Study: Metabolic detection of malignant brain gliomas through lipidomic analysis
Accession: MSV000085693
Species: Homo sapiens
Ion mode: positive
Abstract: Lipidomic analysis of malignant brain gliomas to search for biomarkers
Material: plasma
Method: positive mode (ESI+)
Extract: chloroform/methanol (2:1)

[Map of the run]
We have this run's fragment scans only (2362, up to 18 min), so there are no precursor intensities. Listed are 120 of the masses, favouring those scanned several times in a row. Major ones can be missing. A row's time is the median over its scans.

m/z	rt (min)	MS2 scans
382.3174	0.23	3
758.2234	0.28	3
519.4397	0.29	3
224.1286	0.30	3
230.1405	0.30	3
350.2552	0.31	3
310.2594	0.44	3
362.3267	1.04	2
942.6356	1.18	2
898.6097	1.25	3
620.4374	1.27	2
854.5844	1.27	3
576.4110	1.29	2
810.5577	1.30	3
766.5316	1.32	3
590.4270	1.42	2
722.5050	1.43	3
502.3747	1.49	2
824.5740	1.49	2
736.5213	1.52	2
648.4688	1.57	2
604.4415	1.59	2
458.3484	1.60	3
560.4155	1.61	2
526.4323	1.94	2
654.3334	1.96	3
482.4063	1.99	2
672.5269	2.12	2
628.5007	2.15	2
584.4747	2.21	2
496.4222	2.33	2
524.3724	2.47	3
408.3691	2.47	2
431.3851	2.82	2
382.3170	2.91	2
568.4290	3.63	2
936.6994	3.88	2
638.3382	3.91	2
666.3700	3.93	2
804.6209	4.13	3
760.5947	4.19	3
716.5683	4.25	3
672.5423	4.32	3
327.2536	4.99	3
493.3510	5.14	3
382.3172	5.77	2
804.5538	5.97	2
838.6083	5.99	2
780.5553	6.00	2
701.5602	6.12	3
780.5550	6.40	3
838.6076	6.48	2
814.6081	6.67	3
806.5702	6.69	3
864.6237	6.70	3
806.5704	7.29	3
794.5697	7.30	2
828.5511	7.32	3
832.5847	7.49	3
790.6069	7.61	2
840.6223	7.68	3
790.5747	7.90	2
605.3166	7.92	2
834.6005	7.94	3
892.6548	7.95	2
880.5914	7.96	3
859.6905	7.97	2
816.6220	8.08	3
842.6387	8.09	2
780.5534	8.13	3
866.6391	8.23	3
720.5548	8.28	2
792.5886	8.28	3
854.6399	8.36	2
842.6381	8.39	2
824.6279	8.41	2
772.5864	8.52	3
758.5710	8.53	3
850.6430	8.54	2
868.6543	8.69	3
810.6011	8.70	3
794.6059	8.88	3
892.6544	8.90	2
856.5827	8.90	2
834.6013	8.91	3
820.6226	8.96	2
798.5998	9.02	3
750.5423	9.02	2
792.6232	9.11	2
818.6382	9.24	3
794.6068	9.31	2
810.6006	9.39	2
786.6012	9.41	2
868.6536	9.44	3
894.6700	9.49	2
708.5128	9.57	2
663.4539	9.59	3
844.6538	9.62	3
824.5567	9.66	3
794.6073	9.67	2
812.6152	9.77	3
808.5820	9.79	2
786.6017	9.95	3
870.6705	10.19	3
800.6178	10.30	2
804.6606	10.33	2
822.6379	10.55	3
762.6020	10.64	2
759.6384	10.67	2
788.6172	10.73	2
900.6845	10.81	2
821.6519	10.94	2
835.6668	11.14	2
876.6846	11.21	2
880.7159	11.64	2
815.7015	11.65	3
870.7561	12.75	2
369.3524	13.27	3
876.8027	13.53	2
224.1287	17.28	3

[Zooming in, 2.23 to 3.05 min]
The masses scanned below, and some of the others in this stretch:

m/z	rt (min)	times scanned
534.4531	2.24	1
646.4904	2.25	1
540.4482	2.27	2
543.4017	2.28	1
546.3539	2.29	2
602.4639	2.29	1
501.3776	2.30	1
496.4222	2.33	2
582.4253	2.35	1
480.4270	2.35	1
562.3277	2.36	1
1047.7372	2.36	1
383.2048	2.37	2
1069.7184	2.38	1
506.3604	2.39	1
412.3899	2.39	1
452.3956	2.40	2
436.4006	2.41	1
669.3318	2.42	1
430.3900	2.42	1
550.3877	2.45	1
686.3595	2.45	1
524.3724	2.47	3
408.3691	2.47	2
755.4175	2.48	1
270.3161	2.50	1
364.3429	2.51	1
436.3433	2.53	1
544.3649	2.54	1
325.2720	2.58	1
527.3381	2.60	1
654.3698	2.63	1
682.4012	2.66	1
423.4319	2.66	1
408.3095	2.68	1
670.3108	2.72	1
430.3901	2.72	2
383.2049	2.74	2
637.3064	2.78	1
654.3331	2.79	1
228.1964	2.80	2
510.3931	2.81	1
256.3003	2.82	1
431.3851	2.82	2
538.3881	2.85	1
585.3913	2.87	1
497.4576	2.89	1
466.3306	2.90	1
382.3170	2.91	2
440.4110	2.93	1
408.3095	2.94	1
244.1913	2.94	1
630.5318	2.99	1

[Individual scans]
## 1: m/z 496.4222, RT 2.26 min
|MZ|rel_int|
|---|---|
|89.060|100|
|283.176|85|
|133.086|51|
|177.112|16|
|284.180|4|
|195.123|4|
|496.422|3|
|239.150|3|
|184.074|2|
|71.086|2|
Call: Likely formula C26H54O7 ([M+NH4]+, ion C26H58NO7+).
Annotated peaks: 496.422 = precursor; 283.176 = C12H27O7+

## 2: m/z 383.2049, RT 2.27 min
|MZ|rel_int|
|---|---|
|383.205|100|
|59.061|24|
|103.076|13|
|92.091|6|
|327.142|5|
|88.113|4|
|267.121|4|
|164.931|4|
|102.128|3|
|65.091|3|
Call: Tentative composition C18H32NaO7+. The call may need more than this one scan.

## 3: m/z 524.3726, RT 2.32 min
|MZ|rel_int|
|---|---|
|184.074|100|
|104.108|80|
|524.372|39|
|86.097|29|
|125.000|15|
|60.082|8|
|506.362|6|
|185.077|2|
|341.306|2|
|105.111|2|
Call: [M+H]+ of LPC 18:0, C26H54NO7P (rule-based lipid annotation). Branching and the place of the chain on the backbone are not determined.
Annotated peaks: 524.372 = precursor; 506.362 = C26H53NO6P+ (loss of H2O); 184.074 = C5H15NO4P+; 125.000 = C2H6O4P+; 104.108 = C5H14NO+; 86.097 = C5H12N+; 60.082 = C3H10N+

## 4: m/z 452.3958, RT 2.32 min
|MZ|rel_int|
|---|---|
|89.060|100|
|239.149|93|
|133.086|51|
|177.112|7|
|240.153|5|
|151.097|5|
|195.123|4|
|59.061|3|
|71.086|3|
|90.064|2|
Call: [M+NH4]+ of C24H50O6; probably CCCCCCCCCCCCCCOCCOCCOCCOCCOCCO or a near isomer.
Annotated peaks: 239.149 = C10H23O6+; 195.123 = C8H19O5+; 151.097 = C6H15O4+

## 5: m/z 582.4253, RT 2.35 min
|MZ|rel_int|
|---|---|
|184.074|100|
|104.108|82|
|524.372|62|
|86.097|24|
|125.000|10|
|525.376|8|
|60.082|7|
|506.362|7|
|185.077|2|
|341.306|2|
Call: By mass alone: 104.108 C5H14NO+, 86.097 C5H12N+, 60.082 C3H10N+. Possible markers: 104.108 (choline).

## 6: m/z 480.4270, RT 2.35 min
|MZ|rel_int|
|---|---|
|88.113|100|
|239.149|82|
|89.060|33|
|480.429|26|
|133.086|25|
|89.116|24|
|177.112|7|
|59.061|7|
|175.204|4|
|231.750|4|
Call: Tentative composition C26H58NO6+.
Annotated peaks: 480.429 = precursor; 239.149 = C10H23O6+

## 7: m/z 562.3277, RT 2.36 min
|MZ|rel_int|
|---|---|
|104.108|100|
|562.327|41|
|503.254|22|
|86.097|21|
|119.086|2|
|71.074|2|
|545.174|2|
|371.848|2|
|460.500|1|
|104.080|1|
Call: A weak lead: LPC 18:0, C26H54NO7P, [M+K]+.
Annotated peaks: 562.327 = precursor; 503.254 = C23H45KO7P+ (loss of C3H9N); 104.108 = C5H14NO+; 86.097 = C5H12N+

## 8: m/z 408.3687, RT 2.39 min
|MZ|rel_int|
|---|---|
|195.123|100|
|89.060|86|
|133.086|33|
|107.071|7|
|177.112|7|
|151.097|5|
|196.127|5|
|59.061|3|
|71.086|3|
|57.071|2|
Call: Tentatively 2-[2-[2-(2-tetradecoxyethoxy)ethoxy]ethoxy]ethanol, CCCCCCCCCCCCCCOCCOCCOCCOCCO or a related isomer (C22H46O5, [M+NH4]+). Likely class: Organooxygen compounds.
Annotated peaks: 195.123 = C8H19O5+; 151.097 = C6H15O4+; 107.071 = C4H11O3+

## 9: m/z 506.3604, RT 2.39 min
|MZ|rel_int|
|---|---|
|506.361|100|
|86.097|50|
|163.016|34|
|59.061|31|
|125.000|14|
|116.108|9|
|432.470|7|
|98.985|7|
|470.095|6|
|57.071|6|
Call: Comes out with scan 3, and together they fit one molecule, C26H54NO7P, as [M+H]+ there and [M+H-H2O]+ here. So this ion is probably C26H53NO6P+.
Annotated peaks: 506.361 = precursor; 163.016 = C5H8O4P+; 125.000 = C2H6O4P+; 116.108 = C6H14NO+; 98.985 = H4O4P+; 86.097 = C5H12N+; 57.071 = C4H9+

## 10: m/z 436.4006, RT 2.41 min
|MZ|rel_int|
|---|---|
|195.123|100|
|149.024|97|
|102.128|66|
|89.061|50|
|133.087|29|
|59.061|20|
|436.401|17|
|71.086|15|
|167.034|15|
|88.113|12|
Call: Tentative composition C24H54NO5+.
Annotated peaks: 436.401 = precursor; 195.123 = C8H19O5+; 71.086 = C5H11+

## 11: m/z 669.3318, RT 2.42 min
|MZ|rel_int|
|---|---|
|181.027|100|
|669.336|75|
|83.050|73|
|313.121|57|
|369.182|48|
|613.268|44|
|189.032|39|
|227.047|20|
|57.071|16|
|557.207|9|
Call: Likely formula C34H54O9P2 ([M+H]+, ion C34H55O9P2+).
Annotated peaks: 669.336 = precursor; 557.207 = C26H39O9P2+; 313.121 = C15H22O5P+; 227.047 = C10H12O4P+; 189.032 = C7H10O4P+; 181.027 = C5H10O5P+; 83.050 = C5H7O+; 57.071 = C4H9+
Structure candidates for C34H54O9P2 [M+H]+, most likely first: COP(=O)(OCC1(CO)COP(=O)(Oc2ccc(C(C)(C)C)cc2C(C)(C)C)OC1)Oc1ccc(C(C)(C)C)cc1C(C)(C)C (in silico): 0.19; other: 0.81

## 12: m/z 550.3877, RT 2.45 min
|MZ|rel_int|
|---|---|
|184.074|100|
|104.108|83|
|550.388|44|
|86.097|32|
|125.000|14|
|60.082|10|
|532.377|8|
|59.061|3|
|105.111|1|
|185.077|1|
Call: Lipid: LPC 20:1 (C28H56NO7P, [M+H]+).
Annotated peaks: 550.388 = precursor; 532.377 = C28H55NO6P+ (loss of H2O); 184.074 = C5H15NO4P+; 125.000 = C2H6O4P+; 104.108 = C5H14NO+; 86.097 = C5H12N+; 60.082 = C3H10N+

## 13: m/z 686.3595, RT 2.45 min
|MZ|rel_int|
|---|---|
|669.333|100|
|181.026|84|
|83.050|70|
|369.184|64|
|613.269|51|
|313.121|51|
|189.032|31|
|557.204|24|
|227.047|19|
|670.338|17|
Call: Appears at about the same time as scan 11, and together they fit one molecule, C34H54O9P2, as [M+H]+ there and [M+NH4]+ here. That would make the ion C34H58NO9P2+.
Annotated peaks: 669.333 = C34H55O9P2+ (loss of NH3); 369.184 = C19H30O5P+; 313.121 = C15H22O5P+; 189.032 = C7H10O4P+; 181.026 = C5H10O5P+; 83.050 = C5H7O+

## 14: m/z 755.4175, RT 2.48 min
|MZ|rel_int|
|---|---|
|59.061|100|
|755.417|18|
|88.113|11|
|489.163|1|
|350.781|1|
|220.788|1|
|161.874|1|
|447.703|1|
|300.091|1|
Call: By mass alone: 88.113 C5H14N+, 59.061 C2H7N2+.

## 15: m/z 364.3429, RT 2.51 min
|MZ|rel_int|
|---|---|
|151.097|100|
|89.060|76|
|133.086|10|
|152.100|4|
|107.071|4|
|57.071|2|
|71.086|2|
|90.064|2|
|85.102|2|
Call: Likely formula C20H42O4 ([M+NH4]+, ion C20H46NO4+).
Annotated peaks: 151.097 = C6H15O4+; 107.071 = C4H11O3+
Structure candidates for C20H42O4 [M+NH4]+, most likely first: 2-[2-(2-tetradecoxyethoxy)ethoxy]ethanol, CCCCCCCCCCCCCCOCCOCCOCCO: 0.59; other: 0.41

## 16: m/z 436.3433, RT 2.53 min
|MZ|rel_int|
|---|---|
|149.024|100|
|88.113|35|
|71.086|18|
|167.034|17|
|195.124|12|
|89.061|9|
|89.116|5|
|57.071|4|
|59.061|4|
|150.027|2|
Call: Composition C26H46NO4+; not identified further.
Annotated peaks: 167.034 = C8H7O4+; 149.024 = C8H5O3+; 71.086 = C5H11+; 57.071 = C4H9+

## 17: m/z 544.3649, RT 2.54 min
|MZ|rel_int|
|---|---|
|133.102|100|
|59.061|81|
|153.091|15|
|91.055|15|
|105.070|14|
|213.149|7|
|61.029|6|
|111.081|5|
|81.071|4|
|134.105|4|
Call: Likely formula C32H46O6 ([M+NH4]+, ion C32H50NO6+).
Annotated peaks: 213.149 = C12H21O3+; 153.091 = C9H13O2+; 133.102 = C10H13+; 111.081 = C7H11O+; 105.070 = C8H9+; 91.055 = C7H7+; 81.071 = C6H9+; 61.029 = C2H5O2+

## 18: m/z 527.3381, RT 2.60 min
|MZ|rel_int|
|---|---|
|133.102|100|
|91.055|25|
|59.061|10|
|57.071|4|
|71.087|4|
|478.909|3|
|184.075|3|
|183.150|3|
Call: Comes out with scan 17, and together they fit one molecule, C32H46O6, as [M+NH4]+ there and [M+H]+ here. The ion is then C32H47O6+.
Annotated peaks: 133.102 = C10H13+; 91.055 = C7H7+; 57.071 = C4H9+

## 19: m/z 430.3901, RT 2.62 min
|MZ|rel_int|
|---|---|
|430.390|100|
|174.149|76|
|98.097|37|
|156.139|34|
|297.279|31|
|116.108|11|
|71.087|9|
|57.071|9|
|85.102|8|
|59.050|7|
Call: Likely formula C25H51NO4 ([M+H]+, ion C25H52NO4+).
Annotated peaks: 430.390 = precursor; 297.279 = C19H37O2+; 174.149 = C9H20NO2+; 156.139 = C9H18NO+; 116.108 = C6H14NO+; 98.097 = C6H12N+; 85.102 = C6H13+; 71.087 = C5H11+; 59.050 = C3H7O+; 57.071 = C4H9+
Structure candidates for C25H51NO4 [M+H]+, most likely first: CCCCCCCCCCCCCCCC(=O)OC(C)CN(CC(C)O)CC(C)O (in silico): 0.19; other: 0.81

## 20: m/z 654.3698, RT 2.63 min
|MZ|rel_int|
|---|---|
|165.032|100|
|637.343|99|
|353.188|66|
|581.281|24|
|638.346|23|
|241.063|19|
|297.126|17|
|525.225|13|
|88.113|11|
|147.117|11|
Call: By mass alone: 88.113 C5H14N+.

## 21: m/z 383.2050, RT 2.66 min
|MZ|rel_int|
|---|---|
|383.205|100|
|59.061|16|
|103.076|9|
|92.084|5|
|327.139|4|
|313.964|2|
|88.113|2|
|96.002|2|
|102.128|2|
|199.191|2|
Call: By mass alone: 103.076 C5H11O2+, 102.128 C6H16N+, 88.113 C5H14N+, 59.061 C2H7N2+.

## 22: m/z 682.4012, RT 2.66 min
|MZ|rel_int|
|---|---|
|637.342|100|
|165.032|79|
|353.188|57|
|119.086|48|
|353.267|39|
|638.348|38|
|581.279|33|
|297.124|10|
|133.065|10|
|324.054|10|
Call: By mass alone: 119.086 C9H11+.

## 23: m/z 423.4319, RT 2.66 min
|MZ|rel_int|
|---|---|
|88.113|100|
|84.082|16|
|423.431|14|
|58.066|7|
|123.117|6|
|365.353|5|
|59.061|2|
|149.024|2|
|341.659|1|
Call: [M+H]+ of C27H54N2O; probably N-(2,2,6,6-tetramethylpiperidin-4-yl)octadecanamide, CCCCCCCCCCCCCCCCCC(=O)NC1CC(C)(C)NC(C)(C)C1 or a near isomer.
Annotated peaks: 423.431 = precursor; 365.353 = C23H45N2O+ (loss of C4H10); 123.117 = C9H15+; 88.113 = C5H14N+; 84.082 = C5H10N+; 58.066 = C3H8N+

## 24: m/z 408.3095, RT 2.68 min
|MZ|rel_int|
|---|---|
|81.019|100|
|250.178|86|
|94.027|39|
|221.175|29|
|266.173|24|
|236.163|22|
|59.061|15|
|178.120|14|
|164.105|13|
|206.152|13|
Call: Tentative composition C24H42NO4+. This scan alone may not settle the call.
Annotated peaks: 221.175 = C11H25O4+
Structure candidates for C24H38O4 [M+NH4]+, most likely first: Dioctyl Phthalate, CCCCCCCCOC(=O)c1ccccc1C(=O)OCCCCCCCC: 0.26; Diisooctyl phthalate, CC(C)CCCCCOC(=O)c1ccccc1C(=O)OCCCCCC(C)C: 0.05; 1-O-heptyl 2-O-nonyl benzene-1,2-dicarboxylate, CCCCCCCCCOC(=O)c1ccccc1C(=O)OCCCCCCC: 0.04; 2-O-decyl 1-O-hexyl benzene-1,2-dicarboxylate, CCCCCCCCCCOC(=O)c1ccccc1C(=O)OCCCCCC: 0.04; other: 0.61

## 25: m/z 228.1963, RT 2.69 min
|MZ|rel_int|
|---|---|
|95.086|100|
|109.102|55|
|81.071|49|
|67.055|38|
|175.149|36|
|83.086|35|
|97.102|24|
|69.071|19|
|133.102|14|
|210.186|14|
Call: Composition C13H26NO2+; not identified further.
Annotated peaks: 210.186 = C13H24NO+ (loss of H2O); 175.149 = C13H19+ (loss of 2 H2O + NH3); 133.102 = C10H13+; 109.102 = C8H13+; 97.102 = C7H13+; 95.086 = C7H11+; 83.086 = C6H11+; 81.071 = C6H9+; 69.071 = C5H9+; 67.055 = C5H7+

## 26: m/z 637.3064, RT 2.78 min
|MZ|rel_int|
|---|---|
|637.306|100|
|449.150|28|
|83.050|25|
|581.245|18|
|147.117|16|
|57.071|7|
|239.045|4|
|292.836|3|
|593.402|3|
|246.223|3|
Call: Likely formula C33H50O8P2 ([M+H]+, ion C33H51O8P2+). This scan alone may not settle the call.
Annotated peaks: 637.306 = precursor; 581.245 = C29H43O8P2+ (loss of C4H8); 449.150 = C19H31O8P2+; 239.045 = C4H17O7P2+; 147.117 = C11H15+; 83.050 = C5H7O+; 57.071 = C4H9+
Structure candidates for C33H50O8P2 [M+H]+, most likely first: CC(C)(C)c1ccc(OP2(=O)OCC3(CO2)COP(=O)(Oc2ccc(C(C)(C)C)cc2C(C)(C)C)OC3)c(C(C)(C)C)c1: 0.27; other: 0.73

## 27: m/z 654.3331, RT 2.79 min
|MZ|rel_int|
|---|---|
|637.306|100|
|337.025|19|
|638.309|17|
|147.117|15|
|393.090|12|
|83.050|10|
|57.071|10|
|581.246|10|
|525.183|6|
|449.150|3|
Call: Elutes with scan 26, and the two masses fit one molecule, C33H50O8P2, as [M+H]+ there and [M+NH4]+ here. Tentatively CC(C)(C)c1ccc(OP2(=O)OCC3(CO2)COP(=O)(Oc2ccc(C(C)(C)C)cc2C(C)(C)C)OC3)c(C(C)(C)C)c1 (C33H50O8P2, [M+NH4]+).
Annotated peaks: 637.306 = C33H51O8P2+ (loss of NH3); 581.246 = C29H43O8P2+ (loss of C4H11N); 525.183 = C25H35O8P2+; 393.090 = C15H23O8P2+; 337.025 = C11H15O8P2+; 147.117 = C11H15+; 83.050 = C5H7O+; 57.071 = C4H9+
Structure candidates for C33H50O8P2 [M+NH4]+, most likely first: CC(C)(C)c1ccc(OP2(=O)OCC3(CO2)COP(=O)(Oc2ccc(C(C)(C)C)cc2C(C)(C)C)OC3)c(C(C)(C)C)c1: 0.63; other: 0.37

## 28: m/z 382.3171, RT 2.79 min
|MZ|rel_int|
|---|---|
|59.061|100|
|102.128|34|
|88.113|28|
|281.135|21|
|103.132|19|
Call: By mass alone: 102.128 C6H16N+, 88.113 C5H14N+, 59.061 C2H7N2+.

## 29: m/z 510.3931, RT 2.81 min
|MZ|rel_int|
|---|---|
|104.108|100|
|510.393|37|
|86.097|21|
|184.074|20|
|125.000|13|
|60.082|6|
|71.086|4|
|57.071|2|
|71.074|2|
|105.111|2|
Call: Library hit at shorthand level: LPC O-18:0 | C26H56NO6P | [M+H]+.
Annotated peaks: 510.393 = precursor; 184.074 = C5H15NO4P+; 125.000 = C2H6O4P+; 104.108 = C5H14NO+; 86.097 = C5H12N+; 71.086 = C5H11+; 60.082 = C3H10N+; 57.071 = C4H9+

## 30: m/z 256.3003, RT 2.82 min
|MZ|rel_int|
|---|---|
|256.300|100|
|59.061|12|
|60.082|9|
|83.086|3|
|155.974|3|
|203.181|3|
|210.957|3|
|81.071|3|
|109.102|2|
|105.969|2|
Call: Composition C17H38N+; not identified further.

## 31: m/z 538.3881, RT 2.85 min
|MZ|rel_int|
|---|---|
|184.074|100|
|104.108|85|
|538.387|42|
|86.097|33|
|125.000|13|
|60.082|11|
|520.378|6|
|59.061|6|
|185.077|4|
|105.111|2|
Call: LPC 19:0, C27H56NO7P, [M+H]+; lysophosphatidylcholine by its class-specific fragments.
Annotated peaks: 538.387 = precursor; 520.378 = C27H55NO6P+ (loss of H2O); 184.074 = C5H15NO4P+; 125.000 = C2H6O4P+; 104.108 = C5H14NO+; 86.097 = C5H12N+; 60.082 = C3H10N+

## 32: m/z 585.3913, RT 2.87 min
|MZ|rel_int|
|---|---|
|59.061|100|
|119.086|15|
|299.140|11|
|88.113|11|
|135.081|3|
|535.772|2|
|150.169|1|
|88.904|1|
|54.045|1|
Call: Tentative formulas, best first: C34H53N2O6+, score 0.63. Assuming C34H53N2O6+: assigned ions: 299.140 C17H19N2O3+, 119.086 C9H11+, 88.113 C5H14N+, 59.061 C2H7N2+.

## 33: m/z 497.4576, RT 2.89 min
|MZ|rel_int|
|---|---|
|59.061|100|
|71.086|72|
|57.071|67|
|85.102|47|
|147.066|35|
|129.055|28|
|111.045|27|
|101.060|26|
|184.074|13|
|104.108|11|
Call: Composition C31H61O4+; not identified further.
Annotated peaks: 147.066 = C6H11O4+; 129.055 = C6H9O3+; 111.045 = C6H7O2+; 101.060 = C5H9O2+; 85.102 = C6H13+; 71.086 = C5H11+; 57.071 = C4H9+

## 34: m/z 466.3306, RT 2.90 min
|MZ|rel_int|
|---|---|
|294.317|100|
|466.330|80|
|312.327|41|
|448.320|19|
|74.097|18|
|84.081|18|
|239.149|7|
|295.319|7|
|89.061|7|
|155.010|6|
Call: Likely formula C23H48NO6P ([M+H]+, ion C23H49NO6P+). Likely class: Glycerophospholipids.
Annotated peaks: 466.330 = precursor; 448.320 = C23H47NO5P+ (loss of H2O); 312.327 = C20H42NO+; 294.317 = C20H40N+; 155.010 = C3H8O5P+; 84.081 = C5H10N+; 74.097 = C4H12N+

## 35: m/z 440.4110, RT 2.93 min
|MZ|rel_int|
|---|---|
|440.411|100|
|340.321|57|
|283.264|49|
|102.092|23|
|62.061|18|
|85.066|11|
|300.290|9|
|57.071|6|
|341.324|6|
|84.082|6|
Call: Likely formula C27H53NO3 ([M+H]+, ion C27H54NO3+). Likely class: Fatty Acyls.
Annotated peaks: 440.411 = precursor; 340.321 = C21H42NO2+; 300.290 = C18H38NO2+; 283.264 = C18H35O2+; 102.092 = C5H12NO+; 85.066 = C5H9O+; 84.082 = C5H10N+; 62.061 = C2H8NO+; 57.071 = C4H9+
Structure candidates for C27H53NO3 [M+H]+, most likely first: CCCCCCCCCCCCCCCC(=O)OCCN1C(C)(C)CC(O)CC1(C)C (in silico): 0.20; other: 0.80

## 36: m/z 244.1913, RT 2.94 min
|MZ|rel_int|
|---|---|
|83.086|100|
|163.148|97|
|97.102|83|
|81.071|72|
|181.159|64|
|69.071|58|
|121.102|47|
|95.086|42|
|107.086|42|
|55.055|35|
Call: Composition C13H26NO3+; not identified further. Likely class: Fatty Acyls.
Annotated peaks: 181.159 = C12H21O+ (loss of CH5NO2); 163.148 = C12H19+; 121.102 = C9H13+; 107.086 = C8H11+; 97.102 = C7H13+; 95.086 = C7H11+; 83.086 = C6H11+; 81.071 = C6H9+; 69.071 = C5H9+; 55.055 = C4H7+

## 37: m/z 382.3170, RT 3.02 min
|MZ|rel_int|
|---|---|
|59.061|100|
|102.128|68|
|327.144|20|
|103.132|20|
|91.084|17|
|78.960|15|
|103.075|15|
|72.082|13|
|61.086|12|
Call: By mass alone: 102.128 C6H16N+, 72.082 C4H10N+, 59.061 C2H7N2+.

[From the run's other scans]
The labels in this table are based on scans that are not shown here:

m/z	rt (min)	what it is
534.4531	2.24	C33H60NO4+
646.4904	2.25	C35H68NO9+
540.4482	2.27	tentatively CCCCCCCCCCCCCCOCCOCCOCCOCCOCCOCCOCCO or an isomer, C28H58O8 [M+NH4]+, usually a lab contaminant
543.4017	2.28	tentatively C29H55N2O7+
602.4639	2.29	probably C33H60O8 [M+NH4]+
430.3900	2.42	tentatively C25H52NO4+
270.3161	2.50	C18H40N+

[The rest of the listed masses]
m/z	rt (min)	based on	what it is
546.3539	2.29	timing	probably [M+Na]+ of the molecule that gives 562.3277 (tentatively LPC 18:0)
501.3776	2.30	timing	probably [M+Na]+ of the molecule that gives 496.4222 (C26H54O7), in a PEG-type series, so probably a contaminant
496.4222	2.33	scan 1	probably C26H54O7 [M+NH4]+, in a PEG-type series, so probably a contaminant
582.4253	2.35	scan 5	unknown
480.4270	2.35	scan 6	tentatively C26H58NO6+
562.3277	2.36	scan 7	tentatively LPC 18:0, C26H54NO7P [M+K]+
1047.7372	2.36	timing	probably [2M+H]+ of the molecule that gives 562.3277 (tentatively LPC 18:0)
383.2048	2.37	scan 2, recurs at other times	tentatively C18H32NaO7+ (perhaps background, or a peak's tail)
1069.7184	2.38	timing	probably [2M+Na]+ of the molecule that gives 562.3277 (tentatively LPC 18:0)
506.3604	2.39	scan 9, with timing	probably [M+H-H2O]+ of the molecule that gives 524.3724 (LPC 18:0)
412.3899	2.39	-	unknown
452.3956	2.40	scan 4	likely CCCCCCCCCCCCCCOCCOCCOCCOCCOCCO or an isomer, C24H50O6 [M+NH4]+, usually a lab contaminant
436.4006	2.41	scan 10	tentatively C24H54NO5+
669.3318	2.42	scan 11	probably C34H54O9P2 [M+H]+
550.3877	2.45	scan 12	LPC 20:1, C28H56NO7P [M+H]+
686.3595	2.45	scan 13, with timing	probably [M+NH4]+ of the molecule that gives 669.3318 (C34H54O9P2)
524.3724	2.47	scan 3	LPC 18:0, C26H54NO7P [M+H]+
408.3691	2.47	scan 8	tentatively 2-[2-[2-(2-tetradecoxyethoxy)ethoxy]ethoxy]ethanol or an isomer, C22H46O5 [M+NH4]+, usually a lab contaminant
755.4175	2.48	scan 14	unknown
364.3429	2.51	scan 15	probably C20H42O4 [M+NH4]+, in a PEG-type series, so probably a contaminant
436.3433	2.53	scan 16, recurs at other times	C26H46NO4+ (perhaps background, or a peak's tail)
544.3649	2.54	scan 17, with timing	probably [M+NH4]+ of the molecule that gives 527.3381 (C32H46O6)
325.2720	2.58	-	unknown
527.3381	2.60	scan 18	probably C32H46O6 [M+H]+
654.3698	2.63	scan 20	unknown
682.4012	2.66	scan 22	unknown
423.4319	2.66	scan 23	likely N-(2,2,6,6-tetramethylpiperidin-4-yl)octadecanamide or an isomer, C27H54N2O [M+H]+, usually a lab contaminant
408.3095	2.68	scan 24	tentatively C24H42NO4+
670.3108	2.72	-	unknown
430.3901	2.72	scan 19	probably C25H51NO4 [M+H]+
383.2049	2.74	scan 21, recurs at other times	unknown (perhaps background, or a peak's tail)
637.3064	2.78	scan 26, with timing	probably [M+H]+ of the molecule that gives 654.3331 (C33H50O8P2), usually a lab contaminant
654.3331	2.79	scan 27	tentatively CC(C)(C)c1ccc(OP2(=O)OCC3(CO2)COP(=O)(Oc2ccc(C(C)(C)C)cc2C(C)(C)C)OC3)c(C(C)(C)C)c1, C33H50O8P2 [M+NH4]+, usually a lab contaminant
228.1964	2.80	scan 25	C13H26NO2+
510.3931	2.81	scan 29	putatively LPC O-18:0, C26H56NO6P [M+H]+
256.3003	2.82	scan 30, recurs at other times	probably C17H38N+ (perhaps background, or a peak's tail)
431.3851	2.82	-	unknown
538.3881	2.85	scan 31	LPC 19:0, C27H56NO7P [M+H]+
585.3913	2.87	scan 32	unknown
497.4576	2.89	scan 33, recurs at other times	C31H61O4+ (perhaps background, or a peak's tail)
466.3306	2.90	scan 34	probably C23H48NO6P [M+H]+
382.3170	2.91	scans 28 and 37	unknown
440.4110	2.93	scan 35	probably C27H53NO3 [M+H]+
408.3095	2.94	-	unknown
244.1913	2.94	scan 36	C13H26NO3+
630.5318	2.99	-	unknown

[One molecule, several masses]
- At 2.33 min, 2 masses probably come from one molecule, C26H54O7, in a PEG-type series, so probably a contaminant: 496.4222 [M+NH4]+ and 501.3776 [M+Na]+.
- At 2.36 min, 4 masses probably come from one molecule, tentatively LPC 18:0 (C26H54NO7P): 562.3277 [M+K]+, 546.3539 [M+Na]+, 1047.7372 [2M+H]+ and 1069.7184 [2M+Na]+.
- At 2.42 min, 2 masses probably come from one molecule, C34H54O9P2: 669.3318 [M+H]+ and 686.3595 [M+NH4]+.
- At 2.47 min, 2 masses probably come from one molecule, LPC 18:0 (C26H54NO7P): 524.3724 [M+H]+ and 506.3604 [M+H-H2O]+.
- At 2.60 min, 2 masses probably come from one molecule, C32H46O6: 527.3381 [M+H]+ and 544.3649 [M+NH4]+.
- At 2.79 min, 2 masses probably come from one molecule, tentatively CC(C)(C)c1ccc(OP2(=O)OCC3(CO2)COP(=O)(Oc2ccc(C(C)(C)C)cc2C(C)(C)C)OC3)c(C(C)(C)C)c1 (C33H50O8P2), usually a lab contaminant: 654.3331 [M+NH4]+ and 637.3064 [M+H]+.